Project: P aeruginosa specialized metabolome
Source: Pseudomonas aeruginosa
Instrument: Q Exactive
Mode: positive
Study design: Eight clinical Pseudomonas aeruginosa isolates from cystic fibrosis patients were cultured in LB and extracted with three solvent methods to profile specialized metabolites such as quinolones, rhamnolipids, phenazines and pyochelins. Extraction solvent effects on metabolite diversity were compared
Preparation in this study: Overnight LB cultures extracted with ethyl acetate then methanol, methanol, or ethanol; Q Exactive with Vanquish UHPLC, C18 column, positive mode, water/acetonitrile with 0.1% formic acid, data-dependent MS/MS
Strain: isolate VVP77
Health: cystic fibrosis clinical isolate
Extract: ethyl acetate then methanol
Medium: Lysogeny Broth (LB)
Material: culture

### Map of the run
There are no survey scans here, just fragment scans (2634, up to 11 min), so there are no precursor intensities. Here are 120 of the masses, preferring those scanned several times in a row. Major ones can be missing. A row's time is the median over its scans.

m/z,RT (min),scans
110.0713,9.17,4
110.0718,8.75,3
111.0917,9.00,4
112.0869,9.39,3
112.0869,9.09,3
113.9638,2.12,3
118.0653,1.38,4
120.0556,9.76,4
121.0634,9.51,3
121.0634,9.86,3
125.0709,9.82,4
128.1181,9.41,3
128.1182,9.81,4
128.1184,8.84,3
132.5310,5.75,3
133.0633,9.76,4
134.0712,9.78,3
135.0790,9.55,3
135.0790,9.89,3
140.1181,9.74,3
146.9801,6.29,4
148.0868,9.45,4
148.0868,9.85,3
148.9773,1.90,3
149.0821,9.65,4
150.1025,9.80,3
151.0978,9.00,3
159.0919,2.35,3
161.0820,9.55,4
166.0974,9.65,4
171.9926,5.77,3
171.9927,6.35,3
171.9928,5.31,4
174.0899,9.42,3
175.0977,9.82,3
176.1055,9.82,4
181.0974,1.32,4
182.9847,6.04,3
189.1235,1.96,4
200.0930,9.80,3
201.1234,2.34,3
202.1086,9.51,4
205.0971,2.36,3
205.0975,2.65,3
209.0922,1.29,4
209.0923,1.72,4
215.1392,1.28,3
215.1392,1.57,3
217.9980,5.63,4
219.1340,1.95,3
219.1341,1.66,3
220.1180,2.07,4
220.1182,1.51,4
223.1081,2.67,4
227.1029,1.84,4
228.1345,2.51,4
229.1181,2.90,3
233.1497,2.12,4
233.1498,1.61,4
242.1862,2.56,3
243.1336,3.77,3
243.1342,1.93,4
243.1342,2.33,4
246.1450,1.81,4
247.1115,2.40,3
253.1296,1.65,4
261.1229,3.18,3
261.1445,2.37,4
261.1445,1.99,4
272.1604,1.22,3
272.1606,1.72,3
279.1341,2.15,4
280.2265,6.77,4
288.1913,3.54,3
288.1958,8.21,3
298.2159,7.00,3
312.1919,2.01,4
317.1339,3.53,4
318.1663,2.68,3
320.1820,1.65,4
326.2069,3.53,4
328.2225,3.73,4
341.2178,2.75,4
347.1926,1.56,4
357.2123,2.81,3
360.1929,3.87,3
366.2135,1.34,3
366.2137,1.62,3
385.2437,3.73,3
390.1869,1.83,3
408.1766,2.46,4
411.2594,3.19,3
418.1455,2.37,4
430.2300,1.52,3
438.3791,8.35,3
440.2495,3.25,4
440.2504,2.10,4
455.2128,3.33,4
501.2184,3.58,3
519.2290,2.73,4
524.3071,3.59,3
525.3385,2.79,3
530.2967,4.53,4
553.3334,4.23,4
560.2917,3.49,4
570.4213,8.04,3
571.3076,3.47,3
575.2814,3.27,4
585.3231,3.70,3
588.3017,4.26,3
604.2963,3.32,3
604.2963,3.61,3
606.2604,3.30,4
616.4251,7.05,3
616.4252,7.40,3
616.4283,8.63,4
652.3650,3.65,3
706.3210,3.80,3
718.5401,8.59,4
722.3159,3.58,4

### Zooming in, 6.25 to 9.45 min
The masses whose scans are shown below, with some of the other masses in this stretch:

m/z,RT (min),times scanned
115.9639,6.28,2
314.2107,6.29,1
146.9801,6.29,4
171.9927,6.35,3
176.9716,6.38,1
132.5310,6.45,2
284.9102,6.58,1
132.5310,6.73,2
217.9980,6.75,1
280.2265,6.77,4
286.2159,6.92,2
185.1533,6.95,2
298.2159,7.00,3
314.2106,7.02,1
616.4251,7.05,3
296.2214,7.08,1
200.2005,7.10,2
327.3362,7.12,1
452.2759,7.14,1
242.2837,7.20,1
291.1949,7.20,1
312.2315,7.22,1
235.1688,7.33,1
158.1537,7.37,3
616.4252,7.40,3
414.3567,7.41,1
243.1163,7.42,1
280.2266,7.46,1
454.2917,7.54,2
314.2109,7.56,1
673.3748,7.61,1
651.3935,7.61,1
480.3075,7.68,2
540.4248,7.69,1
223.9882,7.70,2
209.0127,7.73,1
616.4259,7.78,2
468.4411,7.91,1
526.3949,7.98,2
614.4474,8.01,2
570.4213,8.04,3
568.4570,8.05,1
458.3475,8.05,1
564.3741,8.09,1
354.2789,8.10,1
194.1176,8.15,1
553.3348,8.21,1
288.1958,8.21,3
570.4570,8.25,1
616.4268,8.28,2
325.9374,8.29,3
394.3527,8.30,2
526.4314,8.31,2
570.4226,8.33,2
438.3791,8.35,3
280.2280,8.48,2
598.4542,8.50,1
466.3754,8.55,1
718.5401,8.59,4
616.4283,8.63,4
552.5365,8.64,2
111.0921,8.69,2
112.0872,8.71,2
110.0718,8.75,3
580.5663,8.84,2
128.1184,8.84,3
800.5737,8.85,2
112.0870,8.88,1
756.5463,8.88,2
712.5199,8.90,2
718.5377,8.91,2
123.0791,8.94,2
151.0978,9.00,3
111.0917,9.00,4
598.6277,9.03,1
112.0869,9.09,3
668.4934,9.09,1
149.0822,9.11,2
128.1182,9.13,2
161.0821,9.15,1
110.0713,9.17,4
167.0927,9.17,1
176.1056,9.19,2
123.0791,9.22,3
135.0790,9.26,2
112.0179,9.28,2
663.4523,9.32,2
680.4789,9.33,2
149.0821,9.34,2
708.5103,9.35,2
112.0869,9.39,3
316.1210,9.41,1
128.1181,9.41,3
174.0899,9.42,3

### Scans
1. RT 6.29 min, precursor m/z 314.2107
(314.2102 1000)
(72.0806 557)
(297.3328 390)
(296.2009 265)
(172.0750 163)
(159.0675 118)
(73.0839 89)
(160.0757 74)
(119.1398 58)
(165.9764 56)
Ion C20H28NO2+, likely [M+H]+ of C20H27NO2; structure open. Likely class: Quinolines and derivatives.

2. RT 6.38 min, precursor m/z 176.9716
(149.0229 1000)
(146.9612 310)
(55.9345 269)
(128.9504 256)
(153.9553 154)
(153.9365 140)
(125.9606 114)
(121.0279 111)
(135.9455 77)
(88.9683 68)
Reads as inorganic or metal-containing ion.

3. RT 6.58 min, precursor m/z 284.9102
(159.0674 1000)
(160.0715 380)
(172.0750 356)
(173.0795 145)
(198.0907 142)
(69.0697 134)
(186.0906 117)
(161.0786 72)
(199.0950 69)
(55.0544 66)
Small ions: 69.0697 C5H9+, 55.0544 C4H7+.

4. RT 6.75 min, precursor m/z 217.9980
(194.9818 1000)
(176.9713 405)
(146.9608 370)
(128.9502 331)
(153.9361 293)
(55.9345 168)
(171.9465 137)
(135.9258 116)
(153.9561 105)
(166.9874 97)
Reads as inorganic or metal-containing ion.

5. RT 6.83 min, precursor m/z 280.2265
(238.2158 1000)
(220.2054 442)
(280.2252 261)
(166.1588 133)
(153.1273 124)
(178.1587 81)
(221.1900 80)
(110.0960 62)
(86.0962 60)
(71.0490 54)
The ion is C17H30NO2+.

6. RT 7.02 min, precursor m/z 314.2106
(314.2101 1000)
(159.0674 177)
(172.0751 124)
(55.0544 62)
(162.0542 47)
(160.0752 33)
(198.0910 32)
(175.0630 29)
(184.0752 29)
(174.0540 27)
Ion C20H28NO2+, likely [M+H]+ of C20H27NO2; structure open. Likely class: Quinolines and derivatives.

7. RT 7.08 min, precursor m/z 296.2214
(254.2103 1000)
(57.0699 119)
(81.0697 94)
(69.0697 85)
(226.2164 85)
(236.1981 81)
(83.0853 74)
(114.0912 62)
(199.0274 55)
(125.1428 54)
The ion is C17H30NO3+.

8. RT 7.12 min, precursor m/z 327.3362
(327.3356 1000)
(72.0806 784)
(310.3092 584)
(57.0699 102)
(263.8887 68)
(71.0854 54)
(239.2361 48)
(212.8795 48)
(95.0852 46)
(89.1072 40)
Assigned ions: 310.3092 C20H40NO+, 72.0806 C4H10N+, 71.0854 C5H11+, 57.0699 C4H9+. Tentative: palmitoylputrescine (C20H42N2O, [M+H]+), CCCCCCCCCCCCCCCC(=O)NCCCCN, or a close isomer. Branching and double-bond position are not determined by this spectrum. Compound class: Lipids and lipid-like molecules > Fatty Acyls.

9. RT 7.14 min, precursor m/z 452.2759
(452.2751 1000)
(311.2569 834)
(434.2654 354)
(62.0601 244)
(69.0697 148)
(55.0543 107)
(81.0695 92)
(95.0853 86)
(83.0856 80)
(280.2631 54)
Lipid: LPE 16:1 (C21H42NO7P, [M+H]+). Double-bond position and branching are not determined.

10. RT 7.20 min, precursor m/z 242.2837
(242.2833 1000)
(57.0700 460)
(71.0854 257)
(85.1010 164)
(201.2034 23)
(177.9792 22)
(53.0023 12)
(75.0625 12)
The ion is C16H36N+. Likely class: Organonitrogen compounds.

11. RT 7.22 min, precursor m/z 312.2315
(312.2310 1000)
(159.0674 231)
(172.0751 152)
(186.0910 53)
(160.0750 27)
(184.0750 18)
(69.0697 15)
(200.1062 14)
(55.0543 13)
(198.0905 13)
Ion C21H30NO+, likely [M+H]+ of C21H29NO; structure open. Likely class: Quinolines and derivatives.
Candidates for C21H29NO [M+H]+, with the chance of each:
2-(3'-(2'-hexylcyclopropyl)propyl)-4-hydroxyquinoline, CCCCCCC1CC1CCCc1cc(=O)c2ccccc2[nH]1, p=8%
CCCCCCCCCC=CCc1cc(=O)c2ccccc2[nH]1 (in silico), p=7%
other, p=85%

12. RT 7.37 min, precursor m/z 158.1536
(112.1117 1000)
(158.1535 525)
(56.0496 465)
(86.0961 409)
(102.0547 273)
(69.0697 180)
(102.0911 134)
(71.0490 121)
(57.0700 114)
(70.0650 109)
Fragments: 112.1117 C7H14N+, 86.0961 C5H12N+, 56.0496 C3H6N+. Ion C9H20NO+, likely [M+H]+ of C9H19NO; structure open.

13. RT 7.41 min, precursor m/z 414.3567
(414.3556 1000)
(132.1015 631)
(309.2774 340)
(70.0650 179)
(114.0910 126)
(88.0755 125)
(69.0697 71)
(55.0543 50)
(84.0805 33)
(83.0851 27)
The ion is C24H48NO4+. Likely class: Fatty Acyls.

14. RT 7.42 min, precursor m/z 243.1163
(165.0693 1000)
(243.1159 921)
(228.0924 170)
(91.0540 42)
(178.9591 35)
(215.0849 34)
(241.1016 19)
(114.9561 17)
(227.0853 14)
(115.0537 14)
Assigned ions: 165.0693 C13H9+, 91.0540 C7H7+. The ion is C19H15+. Likely class: Triphenyl compounds.

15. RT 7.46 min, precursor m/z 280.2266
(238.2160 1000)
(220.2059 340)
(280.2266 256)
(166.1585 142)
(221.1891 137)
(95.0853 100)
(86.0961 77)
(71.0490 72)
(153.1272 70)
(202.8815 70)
The ion is C17H30NO2+.

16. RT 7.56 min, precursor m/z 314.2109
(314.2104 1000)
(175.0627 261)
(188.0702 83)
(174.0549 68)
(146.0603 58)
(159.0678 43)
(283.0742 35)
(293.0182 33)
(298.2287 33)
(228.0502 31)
Ion C20H28NO2+, likely [M+H]+ of C20H27NO2; structure open. Likely class: Quinolines and derivatives.
Candidates for C20H27NO2 [M+H]+, with the chance of each:
CCCCCCCCC=CCc1[nH]c2ccccc2c(=O)c1O (in silico), p=15%
1-hydroxy-2-[(Z)-undec-4-enyl]quinolin-4-one, CCCCCCC=CCCCc1cc(=O)c2ccccc2n1O, p=8%
other, p=77%

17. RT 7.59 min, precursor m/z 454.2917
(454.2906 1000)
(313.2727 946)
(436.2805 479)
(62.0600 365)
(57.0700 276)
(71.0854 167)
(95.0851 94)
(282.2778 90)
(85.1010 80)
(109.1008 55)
LPE 16:0, C21H44NO7P, [M+H]+; lysophosphatidylethanolamine by its class-specific fragments.

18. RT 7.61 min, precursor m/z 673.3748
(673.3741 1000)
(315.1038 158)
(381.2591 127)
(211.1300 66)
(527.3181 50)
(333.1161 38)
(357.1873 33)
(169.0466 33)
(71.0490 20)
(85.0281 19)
Fragments: 381.2591 C20H38NaO5+, 357.1873 C16H30NaO7+, 315.1038 C12H20NaO8+, 211.1300 C10H20NaO3+, 169.0466 C6H10NaO4+, 71.0490 C4H7O+. [M+Na]+ of C32H58O13; a weak lead is Rha-Rha-C10-C10, CCCCCCCC(CC(=O)O)OC(=O)CC(CCCCCCC)OC1OC(C)C(O)C(O)C1OC1OC(C)C(O)C(O)C1O or something close to it. Likely class: Fatty Acyls.

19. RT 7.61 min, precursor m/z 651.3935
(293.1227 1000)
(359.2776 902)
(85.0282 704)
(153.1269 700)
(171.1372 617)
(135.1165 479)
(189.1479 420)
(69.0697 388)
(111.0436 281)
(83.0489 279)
Elutes with scan 18, and together they fit one molecule, C32H58O13, as [M+Na]+ there and [M+H]+ here. That would make the ion C32H59O13+.
Candidates for C32H58O13 [M+H]+, with the chance of each:
Rha-Rha-C10-C10, CCCCCCCC(CC(=O)O)OC(=O)CC(CCCCCCC)OC1OC(C)C(O)C(O)C1OC1OC(C)C(O)C(O)C1O, p=20%
CCCCCCCC(CC(=O)O)OC(=O)CC(CCCCCCC)OC1OC(C)C(O)C(OC2OC(C)C(O)C(O)C2O)C1O, p=5%
other, p=75%

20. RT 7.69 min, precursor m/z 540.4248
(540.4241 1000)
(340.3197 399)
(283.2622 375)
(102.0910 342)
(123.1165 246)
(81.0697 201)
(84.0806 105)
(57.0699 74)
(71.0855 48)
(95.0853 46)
Fragment formulas: 340.3197 C21H42NO2+, 283.2622 C18H35O2+, 123.1165 C9H15+, 102.0910 C5H12NO+, 84.0806 C5H10N+, 81.0697 C6H9+. Ion C31H58NO6+, likely [M+H]+ of C31H57NO6; structure open. Likely class: Fatty Acyls.
Candidates for C31H57NO6 [M+H]+, with the chance of each:
CCCCCCCCCCCCCCCC(=O)OCCN1C(C)(C)CC(OC(=O)CCC(=O)O)CC1(C)C (in silico), p=23%
other, p=77%

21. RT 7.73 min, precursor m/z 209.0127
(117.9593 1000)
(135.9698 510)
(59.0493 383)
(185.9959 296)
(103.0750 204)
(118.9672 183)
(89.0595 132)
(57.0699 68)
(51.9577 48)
Reads as inorganic or metal-containing ion.

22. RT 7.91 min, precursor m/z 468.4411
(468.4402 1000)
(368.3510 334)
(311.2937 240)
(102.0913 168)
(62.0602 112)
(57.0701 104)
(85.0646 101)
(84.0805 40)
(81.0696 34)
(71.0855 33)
Assigned product ions: 368.3510 C23H46NO2+, 311.2937 C20H39O2+, 102.0913 C5H12NO+, 85.0646 C5H9O+, 62.0602 C2H8NO+, 57.0701 C4H9+. [M+H]+ of C29H57NO3; probably CCCCCCCCCCCCCCCCCC(=O)OCCN1C(C)(C)CC(O)CC1(C)C or a near isomer. Likely class: Fatty Acyls.

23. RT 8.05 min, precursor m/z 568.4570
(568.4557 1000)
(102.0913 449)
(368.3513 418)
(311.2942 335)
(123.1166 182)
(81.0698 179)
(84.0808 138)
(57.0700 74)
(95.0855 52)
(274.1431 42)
Peaks explained: 368.3513 C23H46NO2+, 311.2942 C20H39O2+, 123.1166 C9H15+, 102.0913 C5H12NO+. Ion C33H62NO6+, likely [M+H]+ of C33H61NO6; structure open. Likely class: Fatty Acyls.
Candidates for C33H61NO6 [M+H]+, with the chance of each:
CCCCCCCCCCCCCCCCCC(=O)OCCN1C(C)(C)CC(OC(=O)CCC(=O)O)CC1(C)C (in silico), p=22%
other, p=78%

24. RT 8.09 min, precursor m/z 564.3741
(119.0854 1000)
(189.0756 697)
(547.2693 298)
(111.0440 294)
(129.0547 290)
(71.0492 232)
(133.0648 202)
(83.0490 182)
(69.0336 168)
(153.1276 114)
Ion C28H54NO10+, likely [M+NH4]+ of C28H50O10; structure open.
Candidates for C28H50O10 [M+NH4]+, with the chance of each:
CCCCCCCC(CC(=O)O)OC(=O)CC(CCCCCCC)OC1OC(C)C(O)C(OC(C)=O)C1O (in silico), p=12%
other, p=88%

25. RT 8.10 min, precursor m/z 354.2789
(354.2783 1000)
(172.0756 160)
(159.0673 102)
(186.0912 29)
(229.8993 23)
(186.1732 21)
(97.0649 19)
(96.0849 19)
Ion C24H36NO+, likely [M+H]+ of C24H35NO; structure open. Likely class: Quinolines and derivatives.
Candidates for C24H35NO [M+H]+, with the chance of each:
CCCCCCCCC=CCCCCCc1cc(=O)c2ccccc2[nH]1 (in silico), p=12%
other, p=88%

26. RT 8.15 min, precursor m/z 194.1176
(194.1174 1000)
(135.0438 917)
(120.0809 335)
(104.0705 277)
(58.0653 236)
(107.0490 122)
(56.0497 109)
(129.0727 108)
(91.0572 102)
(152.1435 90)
Assigned ions: 135.0438 C8H7O2+, 120.0809 C8H10N+. The ion is C11H16NO2+.

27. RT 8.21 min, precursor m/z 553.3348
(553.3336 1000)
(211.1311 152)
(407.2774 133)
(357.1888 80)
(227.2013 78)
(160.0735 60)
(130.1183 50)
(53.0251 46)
Peaks explained: 227.2013 C14H27O2+, 211.1311 C10H20NaO3+. Ion C28H50NaO9+, likely [M+Na]+ of C28H50O9; structure open. Likely class: Fatty Acyls.
Candidates for C28H50O9 [M+Na]+, with the chance of each:
CCCCCCCC=CC(CC(=O)O)OC(=O)CC(CCCCCCC)OC1OC(C)C(O)C(O)C1O (in silico), p=10%
CCCCC=CCCCC(CC(=O)OC(CCCCCCC)CC(=O)O)OC1OC(C)C(O)C(O)C1O, p=8%
other, p=82%

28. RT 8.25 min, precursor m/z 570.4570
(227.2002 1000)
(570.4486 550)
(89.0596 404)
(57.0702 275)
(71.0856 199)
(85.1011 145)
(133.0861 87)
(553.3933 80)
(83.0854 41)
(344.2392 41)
Small ions: 133.0861 C6H13O3+, 89.0596 C4H9O2+, 85.1011 C6H13+, 71.0856 C5H11+, 57.0702 C4H9+.

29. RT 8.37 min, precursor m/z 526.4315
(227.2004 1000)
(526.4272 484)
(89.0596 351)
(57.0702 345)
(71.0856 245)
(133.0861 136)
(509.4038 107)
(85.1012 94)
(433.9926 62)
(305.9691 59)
Ion C27H60NO8+, likely [M+NH4]+ of C27H56O8; structure open. Likely class: Organooxygen compounds.
Candidates for C27H56O8 [M+NH4]+, with the chance of each:
CCCCCCCCCCCCCOCCOCCOCCOCCOCCOCCOCCO, p=45%
CC(C)CCCCCCCCCCOCCOCCOCCOCCOCCOCCOCCO, p=8%
CCCCCCCCCCCOCCOCCOCCOCCOCCOCCOCCOCC (in silico), p=4%
CCCCCCCCCCCCOCC(C)OCCOCCOCCOCCOCCOCCO, p=3%
other, p=40%

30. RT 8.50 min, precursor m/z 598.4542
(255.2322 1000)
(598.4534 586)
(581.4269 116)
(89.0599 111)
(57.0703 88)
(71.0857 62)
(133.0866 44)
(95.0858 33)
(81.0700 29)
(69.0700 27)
Fragments: 581.4269 C30H61O10+, 255.2322 C16H31O2+, 89.0599 C4H9O2+, 57.0703 C4H9+. [M+NH4]+ of C30H60O10; probably CCCCCCCCCCCCCC(=O)OCCOCCOCCOCCOCCOCCOCCOCCO or a near isomer. Likely class: Fatty Acyls.

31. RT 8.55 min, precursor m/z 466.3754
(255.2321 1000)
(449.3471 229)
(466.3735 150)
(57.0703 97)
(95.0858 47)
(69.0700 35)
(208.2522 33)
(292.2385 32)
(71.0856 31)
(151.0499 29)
Assigned ions: 449.3471 C24H49O7+, 255.2321 C16H31O2+. [M+NH4]+ of C24H48O7; a weak lead is CCCCCCCCCCCCCC(=O)OCCOCCOCCOCCOCCO or something close to it. Likely class: Fatty Acyls.

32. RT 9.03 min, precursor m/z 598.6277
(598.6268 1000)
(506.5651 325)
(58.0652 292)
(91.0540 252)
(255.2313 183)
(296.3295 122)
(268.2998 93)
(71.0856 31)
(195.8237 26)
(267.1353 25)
Assigned product ions: 506.5651 C35H72N+, 58.0652 C3H8N+. Ion C42H80N+, likely [M]+ of C42H80N; structure open. Likely class: Benzene and substituted derivatives.
Candidates for C42H80N [M]+, with the chance of each:
CCCCCCCCCCCCCCCCCC[N+](C)(CCCCCCCCCCCCCCCC)Cc1ccccc1 (in silico), p=19%
benzyl-di(heptadecyl)-methylazanium, CCCCCCCCCCCCCCCCC[N+](C)(CCCCCCCCCCCCCCCCC)Cc1ccccc1, p=7%
other, p=74%

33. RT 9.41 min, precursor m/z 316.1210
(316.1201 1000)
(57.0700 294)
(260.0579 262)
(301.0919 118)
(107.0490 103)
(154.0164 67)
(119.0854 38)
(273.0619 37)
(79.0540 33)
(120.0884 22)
C17H18ClN3O, seen as [M+H]+; assigned to Bumetrizole, Cc1cc(-n2nc3ccc(Cl)cc3n2)c(O)c(C(C)(C)C)c1. Likely class: Azoles.
Candidates for C17H18ClN3O [M+H]+, with the chance of each:
Bumetrizole, Cc1cc(-n2nc3ccc(Cl)cc3n2)c(O)c(C(C)(C)C)c1, p=97%
other, p=3%

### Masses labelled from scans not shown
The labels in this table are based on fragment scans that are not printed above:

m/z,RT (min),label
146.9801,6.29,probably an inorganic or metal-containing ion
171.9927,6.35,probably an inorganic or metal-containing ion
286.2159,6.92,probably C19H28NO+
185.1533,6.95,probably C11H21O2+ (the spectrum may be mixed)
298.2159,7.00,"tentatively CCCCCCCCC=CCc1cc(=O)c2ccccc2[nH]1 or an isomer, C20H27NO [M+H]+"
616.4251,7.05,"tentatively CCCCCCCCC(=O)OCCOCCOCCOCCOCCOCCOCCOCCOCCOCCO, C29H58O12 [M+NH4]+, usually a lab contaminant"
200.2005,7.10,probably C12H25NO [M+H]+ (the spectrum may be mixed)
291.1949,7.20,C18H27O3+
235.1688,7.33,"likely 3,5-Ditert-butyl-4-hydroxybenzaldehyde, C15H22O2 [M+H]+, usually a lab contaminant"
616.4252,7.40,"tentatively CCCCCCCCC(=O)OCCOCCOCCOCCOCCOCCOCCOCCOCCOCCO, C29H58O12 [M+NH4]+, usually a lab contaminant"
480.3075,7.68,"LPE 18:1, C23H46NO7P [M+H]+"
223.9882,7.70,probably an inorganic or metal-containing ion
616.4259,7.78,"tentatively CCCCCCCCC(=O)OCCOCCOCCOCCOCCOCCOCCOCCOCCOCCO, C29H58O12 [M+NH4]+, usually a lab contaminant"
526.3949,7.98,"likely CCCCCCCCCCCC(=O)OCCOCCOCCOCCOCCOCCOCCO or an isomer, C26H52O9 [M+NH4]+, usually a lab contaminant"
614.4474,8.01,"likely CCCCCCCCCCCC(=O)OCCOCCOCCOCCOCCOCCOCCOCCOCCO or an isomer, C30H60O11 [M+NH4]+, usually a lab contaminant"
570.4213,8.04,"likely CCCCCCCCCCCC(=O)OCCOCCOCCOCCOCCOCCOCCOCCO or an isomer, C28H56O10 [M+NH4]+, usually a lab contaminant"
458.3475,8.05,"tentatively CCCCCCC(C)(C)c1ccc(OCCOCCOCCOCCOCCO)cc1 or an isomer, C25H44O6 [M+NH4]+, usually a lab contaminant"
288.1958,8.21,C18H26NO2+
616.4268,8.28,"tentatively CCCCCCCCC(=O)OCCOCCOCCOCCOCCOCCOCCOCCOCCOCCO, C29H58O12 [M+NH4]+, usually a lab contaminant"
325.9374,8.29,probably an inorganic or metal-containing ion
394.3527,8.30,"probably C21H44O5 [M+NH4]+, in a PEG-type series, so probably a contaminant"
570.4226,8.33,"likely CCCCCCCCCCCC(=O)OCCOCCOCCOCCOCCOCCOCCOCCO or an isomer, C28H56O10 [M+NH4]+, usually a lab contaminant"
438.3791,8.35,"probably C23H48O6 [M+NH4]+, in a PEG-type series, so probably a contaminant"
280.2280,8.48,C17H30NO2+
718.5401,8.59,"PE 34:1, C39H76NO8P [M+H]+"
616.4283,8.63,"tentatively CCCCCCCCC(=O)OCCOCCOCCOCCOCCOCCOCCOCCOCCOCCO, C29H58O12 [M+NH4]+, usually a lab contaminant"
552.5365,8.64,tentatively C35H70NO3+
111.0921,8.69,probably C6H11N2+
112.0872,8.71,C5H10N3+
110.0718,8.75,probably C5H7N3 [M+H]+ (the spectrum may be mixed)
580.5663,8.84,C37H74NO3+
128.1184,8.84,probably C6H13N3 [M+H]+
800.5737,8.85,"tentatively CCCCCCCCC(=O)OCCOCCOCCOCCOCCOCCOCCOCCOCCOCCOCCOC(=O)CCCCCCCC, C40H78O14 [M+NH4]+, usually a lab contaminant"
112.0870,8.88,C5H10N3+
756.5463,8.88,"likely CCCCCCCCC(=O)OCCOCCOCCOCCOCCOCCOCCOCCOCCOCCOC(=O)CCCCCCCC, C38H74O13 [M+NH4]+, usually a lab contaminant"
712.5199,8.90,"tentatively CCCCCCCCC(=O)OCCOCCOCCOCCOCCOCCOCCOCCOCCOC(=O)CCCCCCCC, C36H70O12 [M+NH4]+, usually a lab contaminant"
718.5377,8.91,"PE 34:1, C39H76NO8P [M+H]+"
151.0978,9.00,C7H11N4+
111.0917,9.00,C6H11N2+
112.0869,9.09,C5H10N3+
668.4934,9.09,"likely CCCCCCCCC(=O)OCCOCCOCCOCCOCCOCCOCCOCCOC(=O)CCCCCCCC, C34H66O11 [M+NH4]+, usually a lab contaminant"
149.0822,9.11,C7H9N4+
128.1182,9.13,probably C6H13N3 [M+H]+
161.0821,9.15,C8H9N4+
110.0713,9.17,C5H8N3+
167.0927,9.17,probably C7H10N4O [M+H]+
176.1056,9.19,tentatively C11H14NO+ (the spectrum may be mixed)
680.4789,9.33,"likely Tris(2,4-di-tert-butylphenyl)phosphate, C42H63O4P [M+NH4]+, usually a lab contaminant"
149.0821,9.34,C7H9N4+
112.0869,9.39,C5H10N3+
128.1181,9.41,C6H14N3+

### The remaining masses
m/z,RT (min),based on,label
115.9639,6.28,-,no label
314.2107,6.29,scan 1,probably C20H27NO2 [M+H]+
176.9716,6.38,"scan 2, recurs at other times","probably an inorganic or metal-containing ion (perhaps background, or a peak's tail)"
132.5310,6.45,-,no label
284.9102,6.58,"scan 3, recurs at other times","no label (perhaps background, or a peak's tail)"
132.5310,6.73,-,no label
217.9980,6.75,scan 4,probably an inorganic or metal-containing ion
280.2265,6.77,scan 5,C17H30NO2+
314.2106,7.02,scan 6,probably C20H27NO2 [M+H]+
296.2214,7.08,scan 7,C17H30NO3+
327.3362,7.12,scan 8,"tentatively palmitoylputrescine or an isomer, C20H42N2O [M+H]+"
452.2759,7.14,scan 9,"LPE 16:1, C21H42NO7P [M+H]+"
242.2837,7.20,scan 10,C16H36N+
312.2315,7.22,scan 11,probably C21H29NO [M+H]+
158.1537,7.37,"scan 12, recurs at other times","probably C9H19NO [M+H]+ (perhaps background, or a peak's tail)"
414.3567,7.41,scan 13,C24H48NO4+
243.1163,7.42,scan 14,C19H15+
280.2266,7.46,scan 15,C17H30NO2+
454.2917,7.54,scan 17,"LPE 16:0, C21H44NO7P [M+H]+"
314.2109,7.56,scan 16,probably C20H27NO2 [M+H]+
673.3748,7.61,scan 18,"tentatively Rha-Rha-C10-C10 or an isomer, C32H58O13 [M+Na]+"
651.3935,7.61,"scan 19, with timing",probably [M+H]+ of the molecule that gives 673.3748 (tentatively Rha-Rha-C10-C10 or an isomer)
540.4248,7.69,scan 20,probably C31H57NO6 [M+H]+
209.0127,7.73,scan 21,probably an inorganic or metal-containing ion
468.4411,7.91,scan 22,"likely CCCCCCCCCCCCCCCCCC(=O)OCCN1C(C)(C)CC(O)CC1(C)C or an isomer, C29H57NO3 [M+H]+, usually a lab contaminant"
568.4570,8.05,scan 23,probably C33H61NO6 [M+H]+
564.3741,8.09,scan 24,probably C28H50O10 [M+NH4]+
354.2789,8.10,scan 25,probably C24H35NO [M+H]+
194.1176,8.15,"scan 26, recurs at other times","C11H16NO2+ (perhaps background, or a peak's tail)"
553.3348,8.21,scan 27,probably C28H50O9 [M+Na]+
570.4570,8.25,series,"likely a PEG-type polymer or detergent, one of a series with steps of C2H4O"
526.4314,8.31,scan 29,"probably C27H56O8 [M+NH4]+, in a PEG-type series, so probably a contaminant"
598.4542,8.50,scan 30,"likely CCCCCCCCCCCCCC(=O)OCCOCCOCCOCCOCCOCCOCCOCCO or an isomer, C30H60O10 [M+NH4]+, usually a lab contaminant"
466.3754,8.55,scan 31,"tentatively CCCCCCCCCCCCCC(=O)OCCOCCOCCOCCOCCO or an isomer, C24H48O7 [M+NH4]+, usually a lab contaminant"
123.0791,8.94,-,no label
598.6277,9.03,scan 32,probably C42H80N [M]+
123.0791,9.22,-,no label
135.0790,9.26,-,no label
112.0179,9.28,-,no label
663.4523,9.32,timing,"probably [M+H]+ of the molecule that gives 680.4789 (likely Tris(2,4-di-tert-butylphenyl)phosphate), usually a lab contaminant"
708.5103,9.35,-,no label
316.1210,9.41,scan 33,"Bumetrizole, C17H18ClN3O [M+H]+, usually a lab contaminant"
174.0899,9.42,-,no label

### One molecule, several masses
- At 7.61 min, 2 masses probably come from one molecule, tentatively Rha-Rha-C10-C10 or an isomer (C32H58O13): 673.3748 [M+Na]+ and 651.3935 [M+H]+.
- At 9.33 min, 2 masses probably come from one molecule, likely Tris(2,4-di-tert-butylphenyl)phosphate (C42H63O4P), usually a lab contaminant: 680.4789 [M+NH4]+ and 663.4523 [M+H]+.